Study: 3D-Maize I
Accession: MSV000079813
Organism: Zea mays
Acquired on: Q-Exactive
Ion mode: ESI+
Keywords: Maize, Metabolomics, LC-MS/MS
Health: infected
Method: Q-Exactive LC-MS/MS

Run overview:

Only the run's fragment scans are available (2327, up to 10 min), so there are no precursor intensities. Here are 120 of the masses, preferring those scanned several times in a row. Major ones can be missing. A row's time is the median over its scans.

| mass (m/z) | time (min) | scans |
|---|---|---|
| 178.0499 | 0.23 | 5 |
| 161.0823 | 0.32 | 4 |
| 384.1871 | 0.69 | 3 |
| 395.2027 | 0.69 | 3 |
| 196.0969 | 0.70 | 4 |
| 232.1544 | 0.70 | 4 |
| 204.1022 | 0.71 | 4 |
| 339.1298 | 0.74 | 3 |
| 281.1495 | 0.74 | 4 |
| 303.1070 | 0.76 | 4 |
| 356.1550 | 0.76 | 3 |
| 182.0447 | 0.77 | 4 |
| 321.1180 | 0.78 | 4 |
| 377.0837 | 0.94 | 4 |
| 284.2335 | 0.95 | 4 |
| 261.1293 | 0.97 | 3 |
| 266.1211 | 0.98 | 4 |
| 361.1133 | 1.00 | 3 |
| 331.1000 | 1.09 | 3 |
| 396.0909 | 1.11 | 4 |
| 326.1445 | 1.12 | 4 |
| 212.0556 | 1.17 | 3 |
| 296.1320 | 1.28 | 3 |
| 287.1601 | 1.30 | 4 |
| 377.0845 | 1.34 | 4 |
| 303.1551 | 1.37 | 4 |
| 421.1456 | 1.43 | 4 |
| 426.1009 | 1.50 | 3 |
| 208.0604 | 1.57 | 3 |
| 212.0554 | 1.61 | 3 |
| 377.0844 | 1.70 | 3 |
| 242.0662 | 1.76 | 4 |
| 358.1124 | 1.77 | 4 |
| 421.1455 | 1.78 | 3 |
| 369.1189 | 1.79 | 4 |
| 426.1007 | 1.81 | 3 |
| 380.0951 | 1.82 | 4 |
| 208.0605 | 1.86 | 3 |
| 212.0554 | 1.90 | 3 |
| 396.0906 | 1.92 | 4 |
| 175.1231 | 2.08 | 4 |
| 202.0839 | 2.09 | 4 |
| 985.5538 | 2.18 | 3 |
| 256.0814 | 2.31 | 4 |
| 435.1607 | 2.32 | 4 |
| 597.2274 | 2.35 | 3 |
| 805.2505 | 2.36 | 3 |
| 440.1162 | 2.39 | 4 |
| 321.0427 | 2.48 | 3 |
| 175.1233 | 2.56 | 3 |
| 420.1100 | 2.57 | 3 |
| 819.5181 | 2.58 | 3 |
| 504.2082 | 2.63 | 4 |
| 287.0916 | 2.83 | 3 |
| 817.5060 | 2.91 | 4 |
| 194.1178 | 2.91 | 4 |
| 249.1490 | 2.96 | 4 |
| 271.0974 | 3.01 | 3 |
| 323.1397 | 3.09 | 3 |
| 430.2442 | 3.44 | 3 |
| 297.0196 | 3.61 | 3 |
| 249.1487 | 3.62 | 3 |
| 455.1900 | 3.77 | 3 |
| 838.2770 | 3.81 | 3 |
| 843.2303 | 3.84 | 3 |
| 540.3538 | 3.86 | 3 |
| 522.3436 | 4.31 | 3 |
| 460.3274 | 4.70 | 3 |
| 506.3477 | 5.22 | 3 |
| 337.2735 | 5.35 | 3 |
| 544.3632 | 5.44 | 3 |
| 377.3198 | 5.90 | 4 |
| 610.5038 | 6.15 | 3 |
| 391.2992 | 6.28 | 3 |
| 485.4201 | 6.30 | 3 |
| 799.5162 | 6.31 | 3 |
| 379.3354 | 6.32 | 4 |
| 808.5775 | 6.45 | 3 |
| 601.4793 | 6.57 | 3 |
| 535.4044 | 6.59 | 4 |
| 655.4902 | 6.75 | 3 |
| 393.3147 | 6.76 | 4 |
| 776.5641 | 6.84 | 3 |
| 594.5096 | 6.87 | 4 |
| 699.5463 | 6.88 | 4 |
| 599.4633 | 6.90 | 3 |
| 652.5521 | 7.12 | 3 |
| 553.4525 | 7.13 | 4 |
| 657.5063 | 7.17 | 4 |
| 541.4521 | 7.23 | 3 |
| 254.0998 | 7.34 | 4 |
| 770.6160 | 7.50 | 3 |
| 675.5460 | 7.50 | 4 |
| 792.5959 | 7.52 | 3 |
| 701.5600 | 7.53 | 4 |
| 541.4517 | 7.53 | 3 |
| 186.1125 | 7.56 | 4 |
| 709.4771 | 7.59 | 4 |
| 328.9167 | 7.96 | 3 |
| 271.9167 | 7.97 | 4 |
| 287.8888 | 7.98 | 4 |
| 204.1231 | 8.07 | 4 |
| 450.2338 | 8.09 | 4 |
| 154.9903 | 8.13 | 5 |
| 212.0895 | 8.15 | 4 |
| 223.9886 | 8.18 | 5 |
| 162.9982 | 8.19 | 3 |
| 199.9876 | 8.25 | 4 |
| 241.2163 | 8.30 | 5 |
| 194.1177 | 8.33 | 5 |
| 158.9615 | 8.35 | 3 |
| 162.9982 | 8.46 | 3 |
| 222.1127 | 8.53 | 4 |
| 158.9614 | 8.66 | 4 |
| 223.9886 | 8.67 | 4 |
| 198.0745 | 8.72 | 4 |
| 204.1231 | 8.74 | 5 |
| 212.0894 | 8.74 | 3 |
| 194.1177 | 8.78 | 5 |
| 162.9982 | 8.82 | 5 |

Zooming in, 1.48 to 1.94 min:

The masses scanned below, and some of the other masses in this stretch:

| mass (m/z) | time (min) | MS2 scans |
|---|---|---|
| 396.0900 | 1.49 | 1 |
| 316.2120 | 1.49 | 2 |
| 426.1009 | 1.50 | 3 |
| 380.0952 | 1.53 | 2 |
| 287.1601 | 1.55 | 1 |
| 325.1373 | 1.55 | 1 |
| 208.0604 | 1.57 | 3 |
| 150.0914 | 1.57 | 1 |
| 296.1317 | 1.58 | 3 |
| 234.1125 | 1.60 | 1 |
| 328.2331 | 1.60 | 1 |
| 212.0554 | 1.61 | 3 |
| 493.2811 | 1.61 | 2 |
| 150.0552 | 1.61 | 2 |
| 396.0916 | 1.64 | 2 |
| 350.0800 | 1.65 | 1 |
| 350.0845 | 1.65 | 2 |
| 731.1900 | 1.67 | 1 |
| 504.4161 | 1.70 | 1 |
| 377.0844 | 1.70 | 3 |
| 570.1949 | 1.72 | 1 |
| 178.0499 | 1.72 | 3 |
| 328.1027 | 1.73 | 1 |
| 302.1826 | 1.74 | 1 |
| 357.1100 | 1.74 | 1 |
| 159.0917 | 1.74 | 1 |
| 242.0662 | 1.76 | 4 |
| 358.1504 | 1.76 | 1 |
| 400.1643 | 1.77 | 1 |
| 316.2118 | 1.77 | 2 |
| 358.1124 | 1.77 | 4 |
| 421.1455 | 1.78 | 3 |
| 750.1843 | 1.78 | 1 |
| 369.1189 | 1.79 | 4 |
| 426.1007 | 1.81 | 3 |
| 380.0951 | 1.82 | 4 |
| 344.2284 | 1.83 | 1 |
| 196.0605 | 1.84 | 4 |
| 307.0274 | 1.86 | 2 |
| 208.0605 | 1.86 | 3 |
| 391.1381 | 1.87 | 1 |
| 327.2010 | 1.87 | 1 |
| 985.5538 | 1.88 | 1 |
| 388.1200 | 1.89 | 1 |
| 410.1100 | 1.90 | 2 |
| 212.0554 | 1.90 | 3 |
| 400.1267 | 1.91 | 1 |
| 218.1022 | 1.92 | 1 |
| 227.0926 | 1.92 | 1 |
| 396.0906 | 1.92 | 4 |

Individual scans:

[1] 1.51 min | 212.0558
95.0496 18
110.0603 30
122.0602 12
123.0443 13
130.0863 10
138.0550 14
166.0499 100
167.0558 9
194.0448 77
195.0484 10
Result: [M+H]+ of C9H9NO5; best candidate, uncertain: DIMBOA, COc1ccc2c(c1)OC(O)C(=O)N2O. (p = 0.56).
Possible structures for C9H9NO5 [M+H]+ (probability):
  DIMBOA, COc1ccc2c(c1)OC(O)C(=O)N2O 0.56
  N-hydroxy-N-(2-hydroxy-4-methoxyphenyl)-2-oxoacetamide, COc1ccc(N(O)C(=O)C=O)c(O)c1 0.04
  not listed 0.40
Peak formulas, by exact mass:
  194.0448 C9H8NO4+ (loss of H2O)
  166.0499 C8H8NO3+ (loss of CH2O2)
  138.0550 C7H8NO2+ (loss of C2H2O3)
  123.0443 C7H7O2+ (loss of C2H3NO3)
  122.0602 C7H8NO+ (loss of C2H2O4)
  110.0603 C6H8NO+
  95.0496 C6H7O+

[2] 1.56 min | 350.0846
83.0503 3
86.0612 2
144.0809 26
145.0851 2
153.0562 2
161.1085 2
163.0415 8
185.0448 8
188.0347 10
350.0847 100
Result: Ion C14H17NNaO8+, likely [M+Na]+ of C14H17NO8; structure open. Another ion of the same compound would help confirm this. (p = 0.92).
Peak formulas, by exact mass:
  350.0847 precursor
  188.0347 C10H6NO3+
  185.0448 C8H9O5+
  144.0809 C10H10N+
  86.0612 C4H8NO+
  83.0503 C5H7O+

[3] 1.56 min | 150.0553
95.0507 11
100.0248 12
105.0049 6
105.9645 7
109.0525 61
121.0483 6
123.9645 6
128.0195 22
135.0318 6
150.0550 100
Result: The ion is C8H8NO2+. Possibly formed in the source. (p = 0.93).
Peak formulas, by exact mass:
  150.0550 precursor
  109.0525 C6H7NO+•

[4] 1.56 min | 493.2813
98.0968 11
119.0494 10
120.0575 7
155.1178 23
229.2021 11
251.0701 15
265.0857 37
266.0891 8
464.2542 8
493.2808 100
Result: [M+H]+ of C28H36N4O4; a weak lead is O=C1C2c3cc(ccc3OC2c2ccc(O)cc2)C2CC(O)=NCCCN1CCCCNCCCN2 or something close to it. (p = 0.51).
Possible structures for C28H36N4O4 [M+H]+ (probability):
  O=C1C2c3cc(ccc3OC2c2ccc(O)cc2)C2CC(O)=NCCCN1CCCCNCCCN2 0.35
  O=C1CC2NCCCNCCCCN(CCCN1)C(=O)C=Cc1ccc(O)c(c1)Oc1ccc2cc1 0.12
  O=C1CC2NCCCNCCCCN(CCCN1)C(=O)C1c3c(cccc32)OC1c1ccc(O)cc1 0.11
  O=C1CC2NCCCCNCCCN(CCCN1)C(=O)C1c3cc2ccc3OC1c1ccc(O)cc1 0.06
  not listed 0.36
Peak formulas, by exact mass:
  493.2808 precursor
  464.2542 C27H34N3O4+ (loss of CH3N)
  265.0857 C17H13O3+
  251.0701 C16H11O3+
  229.2021 C11H25N4O+
  155.1178 C8H15N2O+
  120.0575 C8H8O+•
  119.0494 C8H7O+
  98.0968 C6H12N+

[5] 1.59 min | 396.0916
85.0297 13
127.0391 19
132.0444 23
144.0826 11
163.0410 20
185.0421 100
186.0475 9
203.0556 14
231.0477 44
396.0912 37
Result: Best ion formula, uncertain: C15H19NNaO10+. This scan alone may not settle the call. (p = 0.52).
Possible structures for C15H19NO10 [M+Na]+ (probability):
  DIMBOA + O-Hex, COc1ccc2c(c1)OC(OC1OC(CO)C(O)C(O)C1O)C(=O)N2O 0.39
  not listed 0.61
Peak formulas, by exact mass:
  396.0912 precursor
  231.0477 C7H12NaO7+
  203.0556 C8H11O6+
  185.0421 C6H10NaO5+
  132.0444 C8H6NO+
  127.0391 C6H7O3+

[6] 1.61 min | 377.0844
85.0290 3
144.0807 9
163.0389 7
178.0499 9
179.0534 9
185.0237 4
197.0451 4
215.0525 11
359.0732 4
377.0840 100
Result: Chlorogenic Acid, O=C(C=Cc1ccc(O)c(O)c1)OC1CC(O)(C(=O)O)CC(O)C1O or a close isomer (C16H18O9, [M+Na]+). (p = 0.91).
Possible structures for C16H18O9 [M+Na]+ (probability):
  Chlorogenic Acid, O=C(C=Cc1ccc(O)c(O)c1)OC1CC(O)(C(=O)O)CC(O)C1O 0.27
  Cryptochlorogenic acid, O=C(C=Cc1ccc(O)c(O)c1)OC1C(O)CC(O)(C(=O)O)CC1O 0.21
  1-Caffeoylquinic acid, O=C(C=Cc1ccc(O)c(O)c1)OC1(C(=O)O)CC(O)C(O)C(O)C1 0.06
  not listed 0.46
Peak formulas, by exact mass:
  377.0840 precursor
  359.0732 C16H16NaO8+ (loss of H2O)
  215.0525 C7H12NaO6+
  197.0451 C9H9O5+
  163.0389 C9H7O3+
  85.0290 C4H5O2+

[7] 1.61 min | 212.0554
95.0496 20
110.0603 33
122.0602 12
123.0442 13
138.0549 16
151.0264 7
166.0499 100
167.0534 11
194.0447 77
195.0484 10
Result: [M+H]+ of C9H9NO5, probably DIMBOA, COc1ccc2c(c1)OC(O)C(=O)N2O. (p = 0.79). Likely class: Benzoxazines.
Possible structures for C9H9NO5 [M+H]+ (probability):
  DIMBOA, COc1ccc2c(c1)OC(O)C(=O)N2O 0.79
  not listed 0.21
Peak formulas, by exact mass:
  194.0447 C9H8NO4+ (loss of H2O)
  166.0499 C8H8NO3+ (loss of CH2O2)
  138.0549 C7H8NO2+ (loss of C2H2O3)
  123.0442 C7H7O2+ (loss of C2H3NO3)
  122.0602 C7H8NO+ (loss of C2H2O4)
  110.0603 C6H8NO+
  95.0496 C6H7O+

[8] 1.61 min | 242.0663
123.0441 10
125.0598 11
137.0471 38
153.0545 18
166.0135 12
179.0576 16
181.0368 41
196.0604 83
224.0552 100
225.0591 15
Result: The ion is C10H12NO6+. (p = 1.00).
Peak formulas, by exact mass:
  224.0552 C10H10NO5+ (loss of H2O)
  196.0604 C9H10NO4+ (loss of CH2O2)
  181.0368 C8H7NO4+•
  179.0576 C9H9NO3+•
  166.0135 C7H4NO4+ (loss of C3H8O2)
  153.0545 C8H9O3+ (loss of C2H3NO3)
  137.0471 C7H7NO2+•
  125.0598 C7H9O2+
  123.0441 C7H7O2+

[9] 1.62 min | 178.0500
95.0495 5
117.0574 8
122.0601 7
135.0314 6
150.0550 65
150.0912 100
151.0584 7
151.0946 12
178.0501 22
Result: Ion C9H8NO3+, likely [M+H]+ of C9H7NO3; structure open.

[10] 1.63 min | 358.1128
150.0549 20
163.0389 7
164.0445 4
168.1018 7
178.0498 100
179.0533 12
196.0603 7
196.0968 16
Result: [M+H]+ of C15H19NO9; probably HMBOA + O-Hex, COc1ccc2c(c1)OC(OC1OC(CO)C(O)C(O)C1O)C(=O)N2 or a near isomer. (p = 0.73).
Peak formulas, by exact mass:
  196.0968 C10H14NO3+
  196.0603 C9H10NO4+
  178.0498 C9H8NO3+
  168.1018 C9H14NO2+
  163.0389 C9H7O3+
  150.0549 C8H8NO2+

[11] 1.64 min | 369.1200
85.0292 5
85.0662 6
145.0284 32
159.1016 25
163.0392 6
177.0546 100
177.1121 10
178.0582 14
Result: Ion C17H21O9+, likely [M+H]+ of C17H20O9; structure open. (p = 0.86).
Possible structures for C17H20O9 [M+H]+ (probability):
  4-Feruloylquinic acid, COc1cc(C=CC(=O)OC2C(O)CC(O)(C(=O)O)CC2O)ccc1O 0.16
  3-O-Feruloylquinic acid, COc1cc(C=CC(=O)OC2CC(O)(C(=O)O)CC(O)C2O)ccc1O 0.12
  Methyl chlorogenate, COC(=O)C1(O)CC(O)C(O)C(OC(=O)C=Cc2ccc(O)c(O)c2)C1 0.04
  not listed 0.68
Peak formulas, by exact mass:
  177.0546 C10H9O3+
  163.0392 C9H7O3+
  159.1016 C8H15O3+
  145.0284 C9H5O2+
  85.0292 C4H5O2+

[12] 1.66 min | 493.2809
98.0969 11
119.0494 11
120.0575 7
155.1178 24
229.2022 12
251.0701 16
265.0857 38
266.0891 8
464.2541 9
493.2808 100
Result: [M+H]+ of C28H36N4O4; a weak lead is O=C1C2c3cc(ccc3OC2c2ccc(O)cc2)C2CC(O)=NCCCN1CCCCNCCCN2 or something close to it. (p = 0.51).
Possible structures for C28H36N4O4 [M+H]+ (probability):
  O=C1C2c3cc(ccc3OC2c2ccc(O)cc2)C2CC(O)=NCCCN1CCCCNCCCN2 0.35
  O=C1CC2NCCCNCCCCN(CCCN1)C(=O)C=Cc1ccc(O)c(c1)Oc1ccc2cc1 0.12
  O=C1CC2NCCCNCCCCN(CCCN1)C(=O)C1c3c(cccc32)OC1c1ccc(O)cc1 0.11
  O=C1CC2NCCCCNCCCN(CCCN1)C(=O)C1c3cc2ccc3OC1c1ccc(O)cc1 0.06
  not listed 0.36
Peak formulas, by exact mass:
  493.2808 precursor
  464.2541 C27H34N3O4+ (loss of CH3N)
  265.0857 C17H13O3+
  251.0701 C16H11O3+
  229.2022 C11H25N4O+
  155.1178 C8H15N2O+
  120.0575 C8H8O+•
  119.0494 C8H7O+
  98.0969 C6H12N+

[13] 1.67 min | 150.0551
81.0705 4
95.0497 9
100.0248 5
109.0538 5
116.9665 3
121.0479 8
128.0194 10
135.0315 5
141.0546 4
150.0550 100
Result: The ion is C8H8NO2+. Possibly formed in the source.

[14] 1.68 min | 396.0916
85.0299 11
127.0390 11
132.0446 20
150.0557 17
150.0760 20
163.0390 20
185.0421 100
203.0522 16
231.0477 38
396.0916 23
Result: [M+Na]+ of C15H19NO10; probably DIMBOA + O-Hex, COc1ccc2c(c1)OC(OC1OC(CO)C(O)C(O)C1O)C(=O)N2O or a near isomer. This scan alone may not settle the call. (p = 0.70).
Peak formulas, by exact mass:
  396.0916 precursor
  231.0477 C7H12NaO7+
  203.0522 C6H12NaO6+
  185.0421 C6H10NaO5+
  163.0390 C9H7O3+
  150.0760 C5H12NO4+
  150.0557 C8H8NO2+
  132.0446 C8H6NO+
  127.0390 C6H7O3+

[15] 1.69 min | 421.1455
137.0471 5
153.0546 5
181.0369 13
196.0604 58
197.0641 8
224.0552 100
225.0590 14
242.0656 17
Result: [M+NH4]+ of C16H21NO11; probably COc1ccc2c(c1OC)OC(OC1OC(CO)C(O)C(O)C1O)C(=O)N2O or a near isomer. (p = 0.72).
Peak formulas, by exact mass:
  242.0656 C10H12NO6+
  224.0552 C10H10NO5+
  196.0604 C9H10NO4+
  181.0369 C8H7NO4+•
  153.0546 C8H9O3+

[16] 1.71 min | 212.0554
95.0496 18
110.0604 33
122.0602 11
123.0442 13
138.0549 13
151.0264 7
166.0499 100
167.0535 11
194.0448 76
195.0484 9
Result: [M+H]+ of C9H9NO5, probably DIMBOA, COc1ccc2c(c1)OC(O)C(=O)N2O. (p = 0.79).
Possible structures for C9H9NO5 [M+H]+ (probability):
  DIMBOA, COc1ccc2c(c1)OC(O)C(=O)N2O 0.79
  not listed 0.21
Peak formulas, by exact mass:
  194.0448 C9H8NO4+ (loss of H2O)
  166.0499 C8H8NO3+ (loss of CH2O2)
  138.0549 C7H8NO2+ (loss of C2H2O3)
  123.0442 C7H7O2+ (loss of C2H3NO3)
  122.0602 C7H8NO+ (loss of C2H2O4)
  110.0604 C6H8NO+
  95.0496 C6H7O+

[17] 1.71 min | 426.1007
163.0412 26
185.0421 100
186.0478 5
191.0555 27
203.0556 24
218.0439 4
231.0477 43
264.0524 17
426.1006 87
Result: Comes out with scan 15, and the two masses fit one molecule, C16H21NO11, as [M+NH4]+ there and [M+Na]+ here. That would make the ion C16H21NNaO11+.
Possible structures for C16H21NO11 [M+Na]+ (probability):
  COc1ccc2c(c1OC)OC(OC1OC(CO)C(O)C(O)C1O)C(=O)N2O 0.46
  COc1ccc2c(c1)OC(O)(C1(O)C(O)OC(CO)C(O)C1O)C(=O)N2OC 0.05
  COc1cc2c(cc1OC)N(O)C(=O)C(OC1OC(CO)C(O)C(O)C1O)O2 (in silico) 0.04
  COc1c(CO)ccc2c1OC(OC1OC(CO)C(O)C(O)C1O)C(=O)N2O 0.04
  not listed 0.41
Peak formulas, by exact mass:
  426.1006 precursor
  231.0477 C7H12NaO7+
  218.0439 C9H9NNaO4+
  203.0556 C8H11O6+
  191.0555 C7H11O6+
  185.0421 C6H10NaO5+

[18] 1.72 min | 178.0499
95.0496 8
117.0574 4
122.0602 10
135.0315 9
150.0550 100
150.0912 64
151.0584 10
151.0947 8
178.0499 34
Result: Ion C9H8NO3+, likely [M+H]+ of C9H7NO3; structure open. (p = 0.84).
Peak formulas, by exact mass:
  178.0499 precursor
  150.0550 C8H8NO2+ (loss of CO)
  122.0602 C7H8NO+ (loss of C2O2)
  95.0496 C6H7O+ (loss of C3HNO2)

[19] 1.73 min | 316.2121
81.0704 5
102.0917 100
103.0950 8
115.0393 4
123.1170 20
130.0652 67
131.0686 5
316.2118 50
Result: Ion C16H30NO5+, likely [M+H]+ of C16H29NO5; structure open. (p = 0.86).
Possible structures for C16H29NO5 [M+H]+ (probability):
  COC(=O)CCC(=O)OCCN1C(C)(C)CC(O)CC1(C)C 0.11
  CC1(C)CC(OC(=O)CCCC(=O)O)CC(C)(C)N1CCO (in silico) 0.03
  COC(=O)CCC(=O)OC1CC(C)(C)N(CCO)C(C)(C)C1 (in silico) 0.03
  not listed 0.83
Peak formulas, by exact mass:
  316.2118 precursor
  130.0652 C9H8N+
  123.1170 C9H15+
  115.0393 C5H7O3+
  102.0917 C5H12NO+
  81.0704 C6H9+

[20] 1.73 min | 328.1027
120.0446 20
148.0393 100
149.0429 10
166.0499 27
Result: Comes out with scan 2, and the two masses fit one molecule, C14H17NO8, as [M+Na]+ there and [M+H]+ here. The ion is then C14H18NO8+.
Possible structures for C14H17NO8 [M+H]+ (probability):
  HBOA + O-Hex, O=C1Nc2ccccc2OC1OC1OC(CO)C(O)C(O)C1O 0.37
  O=C1Oc2ccccc2NC1OC1OC(CO)C(O)C(O)C1O 0.11
  not listed 0.52
Peak formulas, by exact mass:
  166.0499 C8H8NO3+
  148.0393 C8H6NO2+
  120.0446 C7H6NO+

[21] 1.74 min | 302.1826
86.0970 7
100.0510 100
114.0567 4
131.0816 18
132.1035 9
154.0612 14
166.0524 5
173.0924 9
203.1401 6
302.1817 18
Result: Best ion formula, uncertain: C12H24N5O4+. (p = 0.50).
Peak formulas, by exact mass:
  302.1817 precursor
  203.1401 C9H19N2O3+ (loss of C3H5N3O)
  173.0924 C7H13N2O3+
  154.0612 C6H8N3O2+
  131.0816 C5H11N2O2+
  100.0510 C3H6N3O+
  86.0970 C5H12N+

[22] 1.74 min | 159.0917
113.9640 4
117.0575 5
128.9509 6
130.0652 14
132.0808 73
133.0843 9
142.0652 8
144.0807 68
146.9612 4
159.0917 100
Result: Ion C10H11N2+, likely [M+H]+ of C10H10N2; structure open. (p = 0.91).
Possible structures for C10H10N2 [M+H]+ (probability):
  1,2,3,4-tetrahydropyrrolo[2,3-b]indole, c1ccc2c3c([nH]c2c1)NCC3 0.28
  4-(1H-pyridin-4-ylidene)-1H-pyridine, C1=CC(=C2C=CNC=C2)C=CN1 0.07
  3-(aziridin-2-yl)-1H-indole, c1ccc2c(C3CN3)c[nH]c2c1 0.05
  1,2,3,4-tetrahydropyrrolo[3,4-b]indole, c1ccc2c3c([nH]c2c1)CNC3 0.05
  2-(1H-indol-3-yl)ethanimine, N=CCc1c[nH]c2ccccc12 0.04
  not listed 0.51
Peak formulas, by exact mass:
  159.0917 precursor
  142.0652 C10H8N+ (loss of NH3)
  132.0808 C9H10N+ (loss of HCN)
  130.0652 C9H8N+ (loss of CH3N)

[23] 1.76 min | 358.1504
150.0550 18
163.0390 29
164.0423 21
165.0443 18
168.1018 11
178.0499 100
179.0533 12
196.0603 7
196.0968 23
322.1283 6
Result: Best ion formula, uncertain: C17H20N5O4+. (p = 0.53).
Peak formulas, by exact mass:
  196.0968 C10H14NO3+
  196.0603 C9H10NO4+
  178.0499 C9H8NO3+
  168.1018 C9H14NO2+
  163.0390 C9H7O3+
  150.0550 C8H8NO2+

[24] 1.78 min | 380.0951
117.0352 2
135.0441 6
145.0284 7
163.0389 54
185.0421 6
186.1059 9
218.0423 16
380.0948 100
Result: Comes out with scan 10, and the two masses fit one molecule, C15H19NO9, as [M+H]+ there and [M+Na]+ here. [M+Na]+ of C15H19NO9; a weak lead is HMBOA + O-Hex, COc1ccc2c(c1)OC(OC1OC(CO)C(O)C(O)C1O)C(=O)N2 or something close to it. This scan alone may not settle the call. (p = 0.66).
Peak formulas, by exact mass:
  380.0948 precursor
  218.0423 C9H9NNaO4+
  185.0421 C6H10NaO5+
  163.0389 C9H7O3+
  145.0284 C9H5O2+
  135.0441 C8H7O2+

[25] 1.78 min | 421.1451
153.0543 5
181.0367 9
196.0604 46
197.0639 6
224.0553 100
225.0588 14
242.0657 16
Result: [M+NH4]+ of C16H21NO11; probably COc1ccc2c(c1OC)OC(OC1OC(CO)C(O)C(O)C1O)C(=O)N2O or a near isomer. (p = 0.72).
Peak formulas, by exact mass:
  242.0657 C10H12NO6+
  224.0553 C10H10NO5+
  196.0604 C9H10NO4+
  153.0543 C8H9O3+

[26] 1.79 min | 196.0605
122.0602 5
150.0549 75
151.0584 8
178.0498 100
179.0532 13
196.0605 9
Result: The ion is C9H10NO4+. (p = 1.00).
Peak formulas, by exact mass:
  196.0605 precursor
  178.0498 C9H8NO3+ (loss of H2O)
  150.0549 C8H8NO2+ (loss of CH2O2)
  122.0602 C7H8NO+ (loss of C2H2O3)

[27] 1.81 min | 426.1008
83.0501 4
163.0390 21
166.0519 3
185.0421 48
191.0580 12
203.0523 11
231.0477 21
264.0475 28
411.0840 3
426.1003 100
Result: Appears at about the same time as scan 15, and the two masses fit one molecule, C16H21NO11, as [M+NH4]+ there and [M+Na]+ here. That would make the ion C16H21NNaO11+.
Possible structures for C16H21NO11 [M+Na]+ (probability):
  COc1ccc2c(c1OC)OC(OC1OC(CO)C(O)C(O)C1O)C(=O)N2O 0.46
  COc1ccc2c(c1)OC(O)(C1(O)C(O)OC(CO)C(O)C1O)C(=O)N2OC 0.05
  COc1cc2c(cc1OC)N(O)C(=O)C(OC1OC(CO)C(O)C(O)C1O)O2 (in silico) 0.04
  COc1c(CO)ccc2c1OC(OC1OC(CO)C(O)C(O)C1O)C(=O)N2O 0.04
  not listed 0.41
Peak formulas, by exact mass:
  426.1003 precursor
  264.0475 C10H11NNaO6+
  231.0477 C7H12NaO7+
  203.0523 C6H12NaO6+
  191.0580 C10H9NO3+•
  185.0421 C6H10NaO5+
  163.0390 C9H7O3+
  83.0501 C5H7O+

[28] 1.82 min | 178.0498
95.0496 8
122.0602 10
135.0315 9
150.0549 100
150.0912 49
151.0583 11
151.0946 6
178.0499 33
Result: Ion C9H8NO3+, likely [M+H]+ of C9H7NO3; structure open. (p = 0.79).
Possible structures for C9H7NO3 [M+H]+ (probability):
  5-Methoxyisatin, COc1ccc2c(c1)C(=O)C(=O)N2 0.18
  not listed 0.82
Peak formulas, by exact mass:
  178.0499 precursor
  150.0549 C8H8NO2+ (loss of CO)
  122.0602 C7H8NO+ (loss of C2O2)
  95.0496 C6H7O+ (loss of C3HNO2)

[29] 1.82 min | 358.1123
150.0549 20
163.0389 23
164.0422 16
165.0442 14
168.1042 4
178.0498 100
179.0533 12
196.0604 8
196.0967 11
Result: Ion C15H20NO9+, likely [M+H]+ of C15H19NO9; structure open. This scan alone may not settle the call. (p = 0.80).
Possible structures for C15H19NO9 [M+H]+ (probability):
  HMBOA + O-Hex, COc1ccc2c(c1)OC(OC1OC(CO)C(O)C(O)C1O)C(=O)N2 0.14
  COc1ccc2c(c1)OC(C1(O)COC(CO)C(O)C1O)C(=O)N2O 0.03
  not listed 0.83
Peak formulas, by exact mass:
  196.0967 C10H14NO3+
  196.0604 C9H10NO4+
  178.0498 C9H8NO3+
  163.0389 C9H7O3+
  150.0549 C8H8NO2+

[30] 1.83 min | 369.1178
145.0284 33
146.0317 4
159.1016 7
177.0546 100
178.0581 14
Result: Ion C17H21O9+, likely [M+H]+ of C17H20O9; structure open. (p = 0.86).
Possible structures for C17H20O9 [M+H]+ (probability):
  4-Feruloylquinic acid, COc1cc(C=CC(=O)OC2C(O)CC(O)(C(=O)O)CC2O)ccc1O 0.16
  3-O-Feruloylquinic acid, COc1cc(C=CC(=O)OC2CC(O)(C(=O)O)CC(O)C2O)ccc1O 0.12
  Methyl chlorogenate, COC(=O)C1(O)CC(O)C(O)C(OC(=O)C=Cc2ccc(O)c(O)c2)C1 0.04
  not listed 0.68
Peak formulas, by exact mass:
  177.0546 C10H9O3+
  159.1016 C8H15O3+
  145.0284 C9H5O2+

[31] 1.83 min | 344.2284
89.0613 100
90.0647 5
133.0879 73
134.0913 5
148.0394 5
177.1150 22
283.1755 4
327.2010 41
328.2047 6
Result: The ion is C14H34NO8+. Another ion of the same compound would help confirm this. (p = 0.96).
Peak formulas, by exact mass:
  327.2010 C14H31O8+ (loss of NH3)
  283.1755 C12H27O7+ (loss of C2H7NO)
  177.1150 C11H15NO+•

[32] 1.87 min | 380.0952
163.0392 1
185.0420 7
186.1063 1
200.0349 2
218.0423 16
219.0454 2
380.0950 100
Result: This mass peaks at the same time as that of scan 10, and together they fit one molecule, C15H19NO9, as [M+H]+ there and [M+Na]+ here. [M+Na]+ of C15H19NO9; a weak lead is HMBOA + O-Hex, COc1ccc2c(c1)OC(OC1OC(CO)C(O)C(O)C1O)C(=O)N2 or something close to it. (p = 0.70).
Peak formulas, by exact mass:
  380.0950 precursor
  218.0423 C9H9NNaO4+
  200.0349 C11H6NO3+
  185.0420 C6H10NaO5+
  163.0392 C9H7O3+

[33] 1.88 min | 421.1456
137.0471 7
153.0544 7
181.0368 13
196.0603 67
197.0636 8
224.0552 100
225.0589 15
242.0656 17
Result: [M+NH4]+ of C16H21NO11; probably COc1ccc2c(c1OC)OC(OC1OC(CO)C(O)C(O)C1O)C(=O)N2O or a near isomer. (p = 0.72).
Peak formulas, by exact mass:
  242.0656 C10H12NO6+
  224.0552 C10H10NO5+
  196.0603 C9H10NO4+
  181.0368 C8H7NO4+•
  153.0544 C8H9O3+

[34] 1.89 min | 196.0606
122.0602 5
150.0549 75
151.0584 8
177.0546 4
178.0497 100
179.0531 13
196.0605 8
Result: The ion is C9H10NO4+. (p = 1.00).
Peak formulas, by exact mass:
  196.0605 precursor
  178.0497 C9H8NO3+ (loss of H2O)
  150.0549 C8H8NO2+ (loss of CH2O2)
  122.0602 C7H8NO+ (loss of C2H2O3)

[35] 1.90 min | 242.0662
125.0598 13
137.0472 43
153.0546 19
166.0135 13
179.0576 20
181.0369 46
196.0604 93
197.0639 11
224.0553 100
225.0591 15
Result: The ion is C10H12NO6+. (p = 1.00).
Peak formulas, by exact mass:
  224.0553 C10H10NO5+ (loss of H2O)
  196.0604 C9H10NO4+ (loss of CH2O2)
  181.0369 C8H7NO4+•
  179.0576 C9H9NO3+•
  166.0135 C7H4NO4+ (loss of C3H8O2)
  153.0546 C8H9O3+ (loss of C2H3NO3)
  137.0472 C7H7NO2+•
  125.0598 C7H9O2+

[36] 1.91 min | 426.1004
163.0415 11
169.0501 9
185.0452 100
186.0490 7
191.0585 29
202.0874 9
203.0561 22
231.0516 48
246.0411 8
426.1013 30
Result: This mass peaks at the same time as that of scan 15, and together they fit one molecule, C16H21NO11, as [M+NH4]+ there and [M+Na]+ here. That would make the ion C16H21NNaO11+.
Possible structures for C16H21NO11 [M+Na]+ (probability):
  COc1ccc2c(c1OC)OC(OC1OC(CO)C(O)C(O)C1O)C(=O)N2O 0.46
  COc1ccc2c(c1)OC(O)(C1(O)C(O)OC(CO)C(O)C1O)C(=O)N2OC 0.05
  COc1cc2c(cc1OC)N(O)C(=O)C(OC1OC(CO)C(O)C(O)C1O)O2 (in silico) 0.04
  COc1c(CO)ccc2c1OC(OC1OC(CO)C(O)C(O)C1O)C(=O)N2O 0.04
  not listed 0.41
Peak formulas, by exact mass:
  426.1013 precursor
  231.0516 C10H10NNaO4+•
  203.0561 C8H11O6+
  202.0874 C12H12NO2+
  191.0585 C10H9NO3+•
  185.0452 C8H9O5+
  169.0501 C8H9O4+

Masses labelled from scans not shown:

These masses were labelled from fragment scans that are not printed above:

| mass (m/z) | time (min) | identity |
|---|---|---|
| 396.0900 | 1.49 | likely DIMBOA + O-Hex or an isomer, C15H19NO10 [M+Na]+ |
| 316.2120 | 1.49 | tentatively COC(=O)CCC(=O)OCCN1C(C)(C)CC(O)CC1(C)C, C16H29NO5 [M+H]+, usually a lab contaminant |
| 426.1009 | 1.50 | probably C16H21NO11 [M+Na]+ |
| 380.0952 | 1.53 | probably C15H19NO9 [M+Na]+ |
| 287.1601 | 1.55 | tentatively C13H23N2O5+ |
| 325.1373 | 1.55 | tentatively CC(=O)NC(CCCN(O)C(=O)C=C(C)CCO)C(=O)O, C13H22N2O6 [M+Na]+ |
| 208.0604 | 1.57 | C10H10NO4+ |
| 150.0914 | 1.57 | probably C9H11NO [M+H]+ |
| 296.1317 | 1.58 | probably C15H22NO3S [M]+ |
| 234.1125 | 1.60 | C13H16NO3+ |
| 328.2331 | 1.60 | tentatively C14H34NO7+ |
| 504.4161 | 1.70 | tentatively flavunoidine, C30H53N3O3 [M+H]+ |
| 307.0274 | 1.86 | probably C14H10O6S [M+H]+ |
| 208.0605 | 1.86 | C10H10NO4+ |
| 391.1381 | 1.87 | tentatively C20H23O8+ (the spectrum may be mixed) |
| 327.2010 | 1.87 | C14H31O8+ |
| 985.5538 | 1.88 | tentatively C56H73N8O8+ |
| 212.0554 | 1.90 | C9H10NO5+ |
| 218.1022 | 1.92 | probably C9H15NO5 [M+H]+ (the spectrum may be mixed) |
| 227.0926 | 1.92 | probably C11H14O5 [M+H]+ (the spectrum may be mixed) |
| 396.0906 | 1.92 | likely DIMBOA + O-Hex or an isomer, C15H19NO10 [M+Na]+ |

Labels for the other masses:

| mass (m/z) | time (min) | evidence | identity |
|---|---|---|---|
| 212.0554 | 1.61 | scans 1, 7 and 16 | likely DIMBOA, C9H9NO5 [M+H]+ |
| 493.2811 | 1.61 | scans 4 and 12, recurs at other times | tentatively O=C1C2c3cc(ccc3OC2c2ccc(O)cc2)C2CC(O)=NCCCN1CCCCNCCCN2 or an isomer, C28H36N4O4 [M+H]+ (perhaps background, or a peak's tail) |
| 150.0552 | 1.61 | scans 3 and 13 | probably C8H8NO2+ |
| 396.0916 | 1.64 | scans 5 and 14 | likely DIMBOA + O-Hex or an isomer, C15H19NO10 [M+Na]+ |
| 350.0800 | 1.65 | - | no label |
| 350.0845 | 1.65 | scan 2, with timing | probably [M+Na]+ of the molecule that gives 328.1027 (C14H17NO8) |
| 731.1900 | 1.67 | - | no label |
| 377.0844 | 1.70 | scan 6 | Chlorogenic Acid or an isomer, C16H18O9 [M+Na]+ |
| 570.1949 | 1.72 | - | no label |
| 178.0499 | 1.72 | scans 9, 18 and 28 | probably C9H7NO3 [M+H]+ |
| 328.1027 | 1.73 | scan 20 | probably C14H17NO8 [M+H]+ |
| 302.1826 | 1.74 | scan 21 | tentatively C12H24N5O4+ |
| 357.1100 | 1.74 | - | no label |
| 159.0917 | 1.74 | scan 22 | probably C10H10N2 [M+H]+ |
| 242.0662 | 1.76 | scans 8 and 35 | C10H12NO6+ |
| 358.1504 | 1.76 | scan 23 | tentatively C17H20N5O4+ |
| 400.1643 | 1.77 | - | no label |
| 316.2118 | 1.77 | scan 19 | probably C16H29NO5 [M+H]+ |
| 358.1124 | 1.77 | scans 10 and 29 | likely HMBOA + O-Hex or an isomer, C15H19NO9 [M+H]+ |
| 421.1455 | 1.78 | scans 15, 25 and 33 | likely COc1ccc2c(c1OC)OC(OC1OC(CO)C(O)C(O)C1O)C(=O)N2O or an isomer, C16H21NO11 [M+NH4]+ |
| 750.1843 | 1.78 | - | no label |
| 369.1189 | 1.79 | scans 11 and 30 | probably C17H20O9 [M+H]+ |
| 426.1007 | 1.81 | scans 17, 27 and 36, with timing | probably [M+Na]+ of the molecule that gives 421.1455 (C16H21NO11) |
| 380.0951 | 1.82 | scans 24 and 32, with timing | probably [M+Na]+ of the molecule that gives 358.1124 (likely HMBOA + O-Hex or an isomer) |
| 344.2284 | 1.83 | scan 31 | probably C14H34NO8+ |
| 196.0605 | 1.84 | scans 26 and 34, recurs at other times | C9H10NO4+ (perhaps background, or a peak's tail) |
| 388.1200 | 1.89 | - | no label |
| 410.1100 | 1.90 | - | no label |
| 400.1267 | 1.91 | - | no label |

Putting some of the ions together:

- At 1.73 min, 2 masses probably come from one molecule, C14H17NO8: 328.1027 [M+H]+ and 350.0845 [M+Na]+.
- At 1.77 min, 2 masses probably come from one molecule, likely HMBOA + O-Hex or an isomer (C15H19NO9): 358.1124 [M+H]+ and 380.0951 [M+Na]+.
- At 1.78 min, 2 masses probably come from one molecule, likely COc1ccc2c(c1OC)OC(OC1OC(CO)C(O)C(O)C1O)C(=O)N2O or an isomer (C16H21NO11): 421.1455 [M+NH4]+ and 426.1007 [M+Na]+.